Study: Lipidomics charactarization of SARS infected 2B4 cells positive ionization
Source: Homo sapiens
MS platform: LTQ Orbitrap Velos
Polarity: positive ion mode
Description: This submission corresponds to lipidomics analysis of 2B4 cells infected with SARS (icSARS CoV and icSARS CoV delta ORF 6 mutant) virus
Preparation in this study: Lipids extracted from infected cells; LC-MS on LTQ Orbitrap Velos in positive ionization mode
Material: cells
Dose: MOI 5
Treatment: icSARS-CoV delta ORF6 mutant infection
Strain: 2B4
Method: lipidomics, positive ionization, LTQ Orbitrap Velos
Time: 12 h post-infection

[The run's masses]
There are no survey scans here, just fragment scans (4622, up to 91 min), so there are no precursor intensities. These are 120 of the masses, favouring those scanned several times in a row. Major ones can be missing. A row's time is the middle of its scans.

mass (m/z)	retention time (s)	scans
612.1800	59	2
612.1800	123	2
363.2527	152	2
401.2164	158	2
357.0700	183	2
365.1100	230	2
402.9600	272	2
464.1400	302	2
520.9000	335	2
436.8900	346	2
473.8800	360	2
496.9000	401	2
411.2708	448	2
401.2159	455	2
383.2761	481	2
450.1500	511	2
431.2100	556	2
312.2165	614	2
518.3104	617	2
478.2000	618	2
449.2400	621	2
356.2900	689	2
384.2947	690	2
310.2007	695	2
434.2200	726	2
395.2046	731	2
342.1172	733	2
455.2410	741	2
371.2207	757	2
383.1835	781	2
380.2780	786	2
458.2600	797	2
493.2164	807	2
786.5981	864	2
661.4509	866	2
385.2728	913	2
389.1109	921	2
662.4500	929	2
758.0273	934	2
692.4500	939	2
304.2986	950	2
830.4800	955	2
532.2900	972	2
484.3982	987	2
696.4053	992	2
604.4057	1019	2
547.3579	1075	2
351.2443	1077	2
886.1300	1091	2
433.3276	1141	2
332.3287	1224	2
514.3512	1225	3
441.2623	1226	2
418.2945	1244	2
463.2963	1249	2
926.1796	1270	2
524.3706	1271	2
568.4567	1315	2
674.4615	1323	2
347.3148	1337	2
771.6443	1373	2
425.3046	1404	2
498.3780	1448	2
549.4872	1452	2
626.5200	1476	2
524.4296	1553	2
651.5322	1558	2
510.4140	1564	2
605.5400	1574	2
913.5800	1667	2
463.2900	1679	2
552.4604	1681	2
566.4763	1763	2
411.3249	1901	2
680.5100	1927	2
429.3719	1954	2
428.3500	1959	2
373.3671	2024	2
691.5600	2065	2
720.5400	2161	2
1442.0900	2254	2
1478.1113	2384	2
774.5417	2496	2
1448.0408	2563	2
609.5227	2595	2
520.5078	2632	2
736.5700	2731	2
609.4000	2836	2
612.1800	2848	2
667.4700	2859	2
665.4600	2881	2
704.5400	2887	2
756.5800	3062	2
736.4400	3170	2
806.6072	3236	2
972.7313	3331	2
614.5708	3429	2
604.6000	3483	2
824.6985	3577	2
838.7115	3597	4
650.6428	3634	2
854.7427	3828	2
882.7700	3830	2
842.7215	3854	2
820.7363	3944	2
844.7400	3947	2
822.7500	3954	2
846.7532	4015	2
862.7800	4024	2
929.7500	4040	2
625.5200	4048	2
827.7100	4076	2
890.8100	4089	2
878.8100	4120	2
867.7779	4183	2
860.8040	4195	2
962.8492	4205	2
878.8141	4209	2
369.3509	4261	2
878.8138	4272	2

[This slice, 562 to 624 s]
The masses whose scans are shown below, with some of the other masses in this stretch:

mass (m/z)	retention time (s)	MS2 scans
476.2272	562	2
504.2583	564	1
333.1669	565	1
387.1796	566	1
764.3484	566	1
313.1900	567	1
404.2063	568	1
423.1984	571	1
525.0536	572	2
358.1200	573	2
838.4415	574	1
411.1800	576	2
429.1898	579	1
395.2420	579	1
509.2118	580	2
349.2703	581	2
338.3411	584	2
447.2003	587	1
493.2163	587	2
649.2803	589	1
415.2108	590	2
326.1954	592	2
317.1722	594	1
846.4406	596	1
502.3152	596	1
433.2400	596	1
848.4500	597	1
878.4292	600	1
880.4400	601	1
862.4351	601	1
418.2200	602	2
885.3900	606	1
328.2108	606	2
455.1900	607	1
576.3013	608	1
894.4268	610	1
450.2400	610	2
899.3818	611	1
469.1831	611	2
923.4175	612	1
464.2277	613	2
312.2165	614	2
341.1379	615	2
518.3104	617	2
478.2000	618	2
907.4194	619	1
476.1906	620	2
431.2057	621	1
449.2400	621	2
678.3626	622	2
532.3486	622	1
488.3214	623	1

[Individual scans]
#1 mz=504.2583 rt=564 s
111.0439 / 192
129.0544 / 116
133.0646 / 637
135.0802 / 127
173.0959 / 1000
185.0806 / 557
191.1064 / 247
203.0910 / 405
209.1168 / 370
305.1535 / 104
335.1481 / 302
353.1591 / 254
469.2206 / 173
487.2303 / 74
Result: C27H38NO8+; most likely C27H34O8 as [M+NH4]+. No structure assigned. Estimated probability 0.98.
Chance of each structure for C27H34O8 [M+NH4]+: CC(C)(c1ccc(OCC(O)COC(=O)CCCCC(=O)O)cc1)c1ccc(OCC2CO2)cc1 (in silico): 18% | something else: 82%
Assigned peaks: 487.2303 C27H35O8+ (NH3 lost) | 469.2206 C27H33O7+ (H2O + NH3 lost) | 353.1591 C18H25O7+ (C9H13NO lost) | 335.1481 C18H23O6+ (C9H15NO2 lost) | 209.1168 C12H17O3+ | 203.0910 C9H15O5+ | 191.1064 C12H15O2+ | 185.0806 C9H13O4+ | 173.0959 C12H13O+ | 135.0802 C9H11O+ | 133.0646 C9H9O+ | 129.0544 C6H9O3+ | 111.0439 C6H7O2+

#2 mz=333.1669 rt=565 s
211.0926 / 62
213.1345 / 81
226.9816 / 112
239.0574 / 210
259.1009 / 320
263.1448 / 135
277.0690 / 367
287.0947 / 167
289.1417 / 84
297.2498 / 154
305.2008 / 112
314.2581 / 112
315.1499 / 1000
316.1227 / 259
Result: Best ion formula, uncertain: C17H26NaO5+. A better scan would help confirm this. Much of the strong signal is not assigned to this ion.

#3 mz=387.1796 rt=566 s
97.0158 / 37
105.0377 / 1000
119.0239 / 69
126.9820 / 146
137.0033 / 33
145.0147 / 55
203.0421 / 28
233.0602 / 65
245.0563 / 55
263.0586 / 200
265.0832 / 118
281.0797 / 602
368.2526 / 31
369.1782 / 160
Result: Best ion formula, uncertain: C22H27O6+. A better scan would help confirm this. Much of the strong signal is not assigned to this ion.

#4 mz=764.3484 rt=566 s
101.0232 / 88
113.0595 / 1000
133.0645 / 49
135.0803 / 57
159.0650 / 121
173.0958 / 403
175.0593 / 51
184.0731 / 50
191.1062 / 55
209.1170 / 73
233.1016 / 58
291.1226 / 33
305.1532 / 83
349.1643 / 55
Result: C38H54NO15+; most likely C38H50O15 as [M+NH4]+. No structure assigned. Estimated probability 0.73.
Assigned peaks: 349.1643 C19H25O6+ | 305.1532 C21H21O2+ | 233.1016 C10H17O6+ | 209.1170 C12H17O3+ | 191.1062 C12H15O2+ | 175.0593 C7H11O5+ | 173.0958 C12H13O+ | 159.0650 C7H11O4+ | 135.0803 C9H11O+ | 133.0645 C9H9O+ | 113.0595 C6H9O2+ | 101.0232 C4H5O3+

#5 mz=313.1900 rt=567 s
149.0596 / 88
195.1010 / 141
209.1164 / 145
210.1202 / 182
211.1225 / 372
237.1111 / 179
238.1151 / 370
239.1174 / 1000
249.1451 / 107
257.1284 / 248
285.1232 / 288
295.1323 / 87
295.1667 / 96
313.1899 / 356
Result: Precursor loses C4H8 to 257.1284.

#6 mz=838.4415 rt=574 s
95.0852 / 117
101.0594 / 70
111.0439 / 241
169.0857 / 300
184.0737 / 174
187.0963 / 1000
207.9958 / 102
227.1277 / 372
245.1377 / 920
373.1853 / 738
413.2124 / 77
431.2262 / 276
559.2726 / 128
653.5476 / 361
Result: C39H68NO18+; most likely C39H64O18 as [M+NH4]+. No structure assigned. Estimated probability 0.78.
Assigned peaks: 559.2726 C27H43O12+ | 431.2262 C21H35O9+ | 413.2124 C28H29O3+ | 373.1853 C18H29O8+ | 245.1377 C12H21O5+ | 227.1277 C12H19O4+ | 187.0963 C9H15O4+ | 169.0857 C9H13O3+ | 111.0439 C6H7O2+ | 101.0594 C5H9O2+ | 95.0852 C7H11+

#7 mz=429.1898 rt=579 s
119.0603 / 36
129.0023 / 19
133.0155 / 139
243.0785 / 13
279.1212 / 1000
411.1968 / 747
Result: Best ion formula, uncertain: C24H29O7+. Estimated probability 0.76.
Assigned peaks: 279.1212 C15H19O5+ (C9H10O2 lost)

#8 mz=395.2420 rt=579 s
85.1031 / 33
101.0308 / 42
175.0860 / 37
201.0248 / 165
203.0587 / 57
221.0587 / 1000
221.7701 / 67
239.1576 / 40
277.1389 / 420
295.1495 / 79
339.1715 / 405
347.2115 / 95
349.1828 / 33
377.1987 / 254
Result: Best ion formula, uncertain: C22H35O6+. Another ion of the same compound would help confirm this. Much of the strong signal is not assigned to this ion.

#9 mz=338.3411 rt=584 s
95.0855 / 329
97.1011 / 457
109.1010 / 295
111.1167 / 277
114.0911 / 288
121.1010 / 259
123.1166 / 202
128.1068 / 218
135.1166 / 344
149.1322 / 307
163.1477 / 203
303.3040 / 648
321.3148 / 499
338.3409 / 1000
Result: C22H44NO+; most likely C22H43NO as [M+H]+. No structure assigned. Estimated probability 0.96. Class: Fatty Acyls.
Assigned peaks: 338.3409 C22H44NO+ (precursor) | 321.3148 C22H41O+ (NH3 lost) | 303.3040 C22H39+ (H2O + NH3 lost) | 163.1477 C12H19+ | 149.1322 C11H17+ | 135.1166 C10H15+ | 128.1068 C7H14NO+ | 123.1166 C9H15+ | 121.1010 C9H13+ | 114.0911 C6H12NO+ | 111.1167 C8H15+ | 109.1010 C8H13+ | 97.1011 C7H13+ | 95.0855 C7H11+

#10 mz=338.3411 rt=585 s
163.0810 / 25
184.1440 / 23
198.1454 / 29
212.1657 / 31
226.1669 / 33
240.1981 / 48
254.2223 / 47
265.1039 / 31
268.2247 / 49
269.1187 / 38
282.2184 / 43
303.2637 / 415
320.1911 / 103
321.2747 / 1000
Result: The ion is C22H44NO+. A better scan would help confirm this. Much of the strong signal is not assigned to this ion.

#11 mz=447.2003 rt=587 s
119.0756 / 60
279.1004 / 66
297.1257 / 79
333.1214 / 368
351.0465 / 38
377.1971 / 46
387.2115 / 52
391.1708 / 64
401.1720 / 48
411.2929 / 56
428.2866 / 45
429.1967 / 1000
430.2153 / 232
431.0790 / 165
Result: Best ion formula, uncertain: C24H31O8+. Much of the strong signal is not assigned to this ion.

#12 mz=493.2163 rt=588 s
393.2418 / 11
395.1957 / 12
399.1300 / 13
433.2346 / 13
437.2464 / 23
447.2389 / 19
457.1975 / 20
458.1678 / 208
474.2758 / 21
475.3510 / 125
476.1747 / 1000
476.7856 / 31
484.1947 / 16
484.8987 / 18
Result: Best ion formula, uncertain: C24H33N2O9+. A better scan would help confirm this.

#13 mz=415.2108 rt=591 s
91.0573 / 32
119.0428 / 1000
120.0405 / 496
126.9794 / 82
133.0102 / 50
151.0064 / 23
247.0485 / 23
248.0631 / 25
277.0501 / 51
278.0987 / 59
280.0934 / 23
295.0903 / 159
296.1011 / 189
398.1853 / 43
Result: Best ion formula, uncertain: C24H31O6+. A better scan would help confirm this. Much of the strong signal is not assigned to this ion.

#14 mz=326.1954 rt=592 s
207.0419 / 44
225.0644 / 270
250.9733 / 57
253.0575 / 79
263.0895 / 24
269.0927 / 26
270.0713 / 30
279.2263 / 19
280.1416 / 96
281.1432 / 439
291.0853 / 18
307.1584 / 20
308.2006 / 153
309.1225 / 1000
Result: The ion is C17H28NO5+. A better scan would help confirm this. Much of the strong signal is not assigned to this ion.

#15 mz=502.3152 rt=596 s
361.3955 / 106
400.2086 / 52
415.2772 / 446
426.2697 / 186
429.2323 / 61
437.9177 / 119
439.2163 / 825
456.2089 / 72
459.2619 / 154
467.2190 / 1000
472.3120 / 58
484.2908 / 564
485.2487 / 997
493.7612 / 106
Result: The ion is C29H44NO6+. A better scan would help confirm this. Much of the strong signal is not assigned to this ion.

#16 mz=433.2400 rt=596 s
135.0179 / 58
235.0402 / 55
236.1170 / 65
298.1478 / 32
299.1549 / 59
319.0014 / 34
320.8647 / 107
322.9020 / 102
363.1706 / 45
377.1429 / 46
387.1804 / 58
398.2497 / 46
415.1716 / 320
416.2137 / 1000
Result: Best ion formula, uncertain: C24H34NO6+. The selected precursor is its M+1 isotope peak.

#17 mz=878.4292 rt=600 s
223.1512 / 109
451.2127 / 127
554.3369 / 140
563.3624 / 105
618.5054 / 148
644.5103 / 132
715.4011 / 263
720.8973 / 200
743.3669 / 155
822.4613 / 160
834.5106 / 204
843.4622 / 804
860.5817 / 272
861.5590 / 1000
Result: Best ion formula, uncertain: C48H64NO14+. Another ion of the same compound would help confirm this. Much of the strong signal is not assigned to this ion.

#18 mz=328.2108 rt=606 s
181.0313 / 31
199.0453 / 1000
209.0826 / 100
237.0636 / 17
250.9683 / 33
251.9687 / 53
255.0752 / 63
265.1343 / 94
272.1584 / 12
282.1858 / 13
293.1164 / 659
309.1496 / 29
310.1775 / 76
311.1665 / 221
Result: Best ion formula, uncertain: C17H30NO5+. A better scan would help confirm this. Much of the strong signal is not assigned to this ion.

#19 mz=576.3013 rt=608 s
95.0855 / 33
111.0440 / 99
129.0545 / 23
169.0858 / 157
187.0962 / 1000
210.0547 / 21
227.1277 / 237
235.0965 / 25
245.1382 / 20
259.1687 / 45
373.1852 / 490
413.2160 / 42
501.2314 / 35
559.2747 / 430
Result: C27H46NO12+; most likely C27H42O12 as [M+NH4]+. No structure assigned. Estimated probability 0.91.
Assigned peaks: 559.2747 C27H43O12+ (NH3 lost) | 413.2160 C21H33O8+ (C6H13NO4 lost) | 373.1852 C18H29O8+ | 259.1687 C17H23O2+ | 227.1277 C12H19O4+ | 187.0962 C9H15O4+ | 169.0858 C9H13O3+ | 111.0440 C6H7O2+

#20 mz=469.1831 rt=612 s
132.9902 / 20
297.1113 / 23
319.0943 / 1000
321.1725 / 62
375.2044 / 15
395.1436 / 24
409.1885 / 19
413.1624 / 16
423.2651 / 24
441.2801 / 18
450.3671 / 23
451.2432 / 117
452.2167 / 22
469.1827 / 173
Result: C24H30NaO8+; most likely C24H30O8 as [M+Na]+. No structure assigned. A better scan would help confirm this. Estimated probability 0.78.
Assigned peaks: 469.1827 C24H30NaO8+ (precursor) | 319.0943 C18H16NaO4+ (C6H14O4 lost)

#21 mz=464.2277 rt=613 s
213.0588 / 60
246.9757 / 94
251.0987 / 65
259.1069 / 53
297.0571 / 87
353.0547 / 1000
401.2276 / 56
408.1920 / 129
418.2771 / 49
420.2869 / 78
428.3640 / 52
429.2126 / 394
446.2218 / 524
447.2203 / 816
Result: Appears at about the same time as scan 20, and the two masses fit one molecule, C24H30O8, as [M+Na]+ there and [M+NH4]+ here. That would make the ion C24H34NO8+.

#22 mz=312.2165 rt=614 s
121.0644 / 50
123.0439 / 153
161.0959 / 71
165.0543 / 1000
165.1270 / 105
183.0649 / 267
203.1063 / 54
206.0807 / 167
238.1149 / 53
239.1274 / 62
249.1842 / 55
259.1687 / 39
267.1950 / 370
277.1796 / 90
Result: C17H30NO4+; most likely C17H26O4 as [M+NH4]+. No structure assigned. Estimated probability 0.86.
Assigned peaks: 277.1796 C17H25O3+ (H2O + NH3 lost) | 267.1950 C16H27O3+ (CH3NO lost) | 249.1842 C16H25O2+ (CH5NO2 lost) | 239.1274 C13H19O4+ (C4H11N lost) | 183.0649 C9H11O4+ (C8H19N lost) | 165.1270 C11H17O+ (C6H13NO3 lost) | 165.0543 C9H9O3+ | 161.0959 C11H13O+ | 123.0439 C7H7O2+ (C10H23NO2 lost) | 121.0644 C8H9O+ (C9H21NO3 lost)

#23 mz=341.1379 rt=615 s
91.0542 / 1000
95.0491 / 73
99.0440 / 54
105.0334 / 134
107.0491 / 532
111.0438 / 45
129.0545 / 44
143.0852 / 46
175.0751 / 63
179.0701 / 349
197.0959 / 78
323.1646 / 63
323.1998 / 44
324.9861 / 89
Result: C20H21O5+; most likely C20H20O5 as [M+H]+. No structure assigned. Estimated probability 0.98.
Assigned peaks: 197.0959 C14H13O+ (C6H8O4 lost) | 179.0701 C10H11O3+ (C10H10O2 lost) | 175.0751 C11H11O2+ (C9H10O3 lost) | 143.0852 C11H11+ (C9H10O5 lost) | 129.0545 C6H9O3+ | 111.0438 C6H7O2+ | 107.0491 C7H7O+ | 105.0334 C7H5O+ | 99.0440 C5H7O2+ | 95.0491 C6H7O+ | 91.0542 C7H7+

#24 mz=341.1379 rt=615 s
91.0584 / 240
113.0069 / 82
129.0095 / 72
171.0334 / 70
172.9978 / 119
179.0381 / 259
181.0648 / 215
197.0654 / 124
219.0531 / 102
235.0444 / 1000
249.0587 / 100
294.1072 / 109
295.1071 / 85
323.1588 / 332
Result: Best ion formula, uncertain: C20H21O5+. A better scan would help confirm this. Much of the strong signal is not assigned to this ion.

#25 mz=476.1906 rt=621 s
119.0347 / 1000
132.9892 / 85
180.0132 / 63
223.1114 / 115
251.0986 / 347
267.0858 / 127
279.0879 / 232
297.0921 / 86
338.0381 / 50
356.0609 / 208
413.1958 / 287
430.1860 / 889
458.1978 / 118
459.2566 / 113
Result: Best ion formula, uncertain: C24H30NO9+. A better scan would help confirm this. Estimated probability 0.77.
Assigned peaks: 430.1860 C23H28NO7+ (CH2O2 lost) | 297.0921 C21H13O2+ | 279.0879 C17H13NO3+• | 267.0858 C13H15O6+ | 223.1114 C16H15O+ | 180.0132 C4H6NO7+ | 119.0347 C4H7O4+

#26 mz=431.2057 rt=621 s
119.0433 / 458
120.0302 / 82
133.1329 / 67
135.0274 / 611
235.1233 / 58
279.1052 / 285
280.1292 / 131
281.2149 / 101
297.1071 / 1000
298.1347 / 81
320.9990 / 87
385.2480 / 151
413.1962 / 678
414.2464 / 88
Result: The ion is C24H31O7+. A better scan would help confirm this. Much of the strong signal is not assigned to this ion.

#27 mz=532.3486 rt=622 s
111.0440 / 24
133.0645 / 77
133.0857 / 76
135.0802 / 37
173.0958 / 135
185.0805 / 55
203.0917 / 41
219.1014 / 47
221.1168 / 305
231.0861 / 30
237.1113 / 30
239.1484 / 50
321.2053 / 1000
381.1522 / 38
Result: Fragments with one fitting formula: 133.0857 C6H13O3+.

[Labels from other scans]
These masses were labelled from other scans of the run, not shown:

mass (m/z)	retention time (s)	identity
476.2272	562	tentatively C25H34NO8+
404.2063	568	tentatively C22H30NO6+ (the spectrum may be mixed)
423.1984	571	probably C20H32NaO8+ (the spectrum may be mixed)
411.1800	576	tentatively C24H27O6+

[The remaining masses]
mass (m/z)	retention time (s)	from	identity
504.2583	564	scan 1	probably C27H34O8 [M+NH4]+
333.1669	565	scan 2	tentatively C17H26NaO5+ (the spectrum may be mixed)
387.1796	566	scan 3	tentatively C22H27O6+ (the spectrum may be mixed)
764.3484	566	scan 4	probably C38H50O15 [M+NH4]+
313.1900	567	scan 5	unknown
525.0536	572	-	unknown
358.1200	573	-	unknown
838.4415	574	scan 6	probably C39H64O18 [M+NH4]+
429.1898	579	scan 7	tentatively C24H29O7+
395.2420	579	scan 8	tentatively C22H35O6+ (the spectrum may be mixed)
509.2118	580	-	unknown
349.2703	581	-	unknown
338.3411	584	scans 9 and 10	probably C22H43NO [M+H]+
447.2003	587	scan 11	tentatively C24H31O8+ (the spectrum may be mixed)
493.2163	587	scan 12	tentatively C24H33N2O9+
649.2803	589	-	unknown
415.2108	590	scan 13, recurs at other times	tentatively C24H31O6+ (the spectrum may be mixed) (perhaps background, or a peak's tail)
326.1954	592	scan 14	probably C17H28NO5+ (the spectrum may be mixed)
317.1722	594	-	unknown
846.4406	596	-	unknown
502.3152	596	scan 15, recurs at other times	probably C29H44NO6+ (the spectrum may be mixed) (perhaps background, or a peak's tail)
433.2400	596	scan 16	perhaps an isotope peak of C24H34NO6+
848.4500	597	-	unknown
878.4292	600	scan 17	tentatively C48H64NO14+ (the spectrum may be mixed)
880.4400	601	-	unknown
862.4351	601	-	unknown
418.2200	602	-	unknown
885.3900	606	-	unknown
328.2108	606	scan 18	tentatively C17H30NO5+ (the spectrum may be mixed)
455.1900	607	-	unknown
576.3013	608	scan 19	probably C27H42O12 [M+NH4]+
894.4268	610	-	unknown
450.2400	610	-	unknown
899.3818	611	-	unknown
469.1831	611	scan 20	probably C24H30O8 [M+Na]+
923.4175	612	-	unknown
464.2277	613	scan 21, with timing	probably [M+NH4]+ of the molecule that gives 469.1831 (C24H30O8)
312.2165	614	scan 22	probably C17H26O4 [M+NH4]+
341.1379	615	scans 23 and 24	probably C20H20O5 [M+H]+
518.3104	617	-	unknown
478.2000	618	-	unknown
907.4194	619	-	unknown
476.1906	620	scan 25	tentatively C24H30NO9+
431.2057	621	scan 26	probably C24H31O7+ (the spectrum may be mixed)
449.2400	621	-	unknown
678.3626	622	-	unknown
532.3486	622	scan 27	unknown
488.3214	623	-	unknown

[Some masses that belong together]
- At 611 s, 2 masses probably come from one molecule, C24H30O8: 469.1831 [M+Na]+ and 464.2277 [M+NH4]+.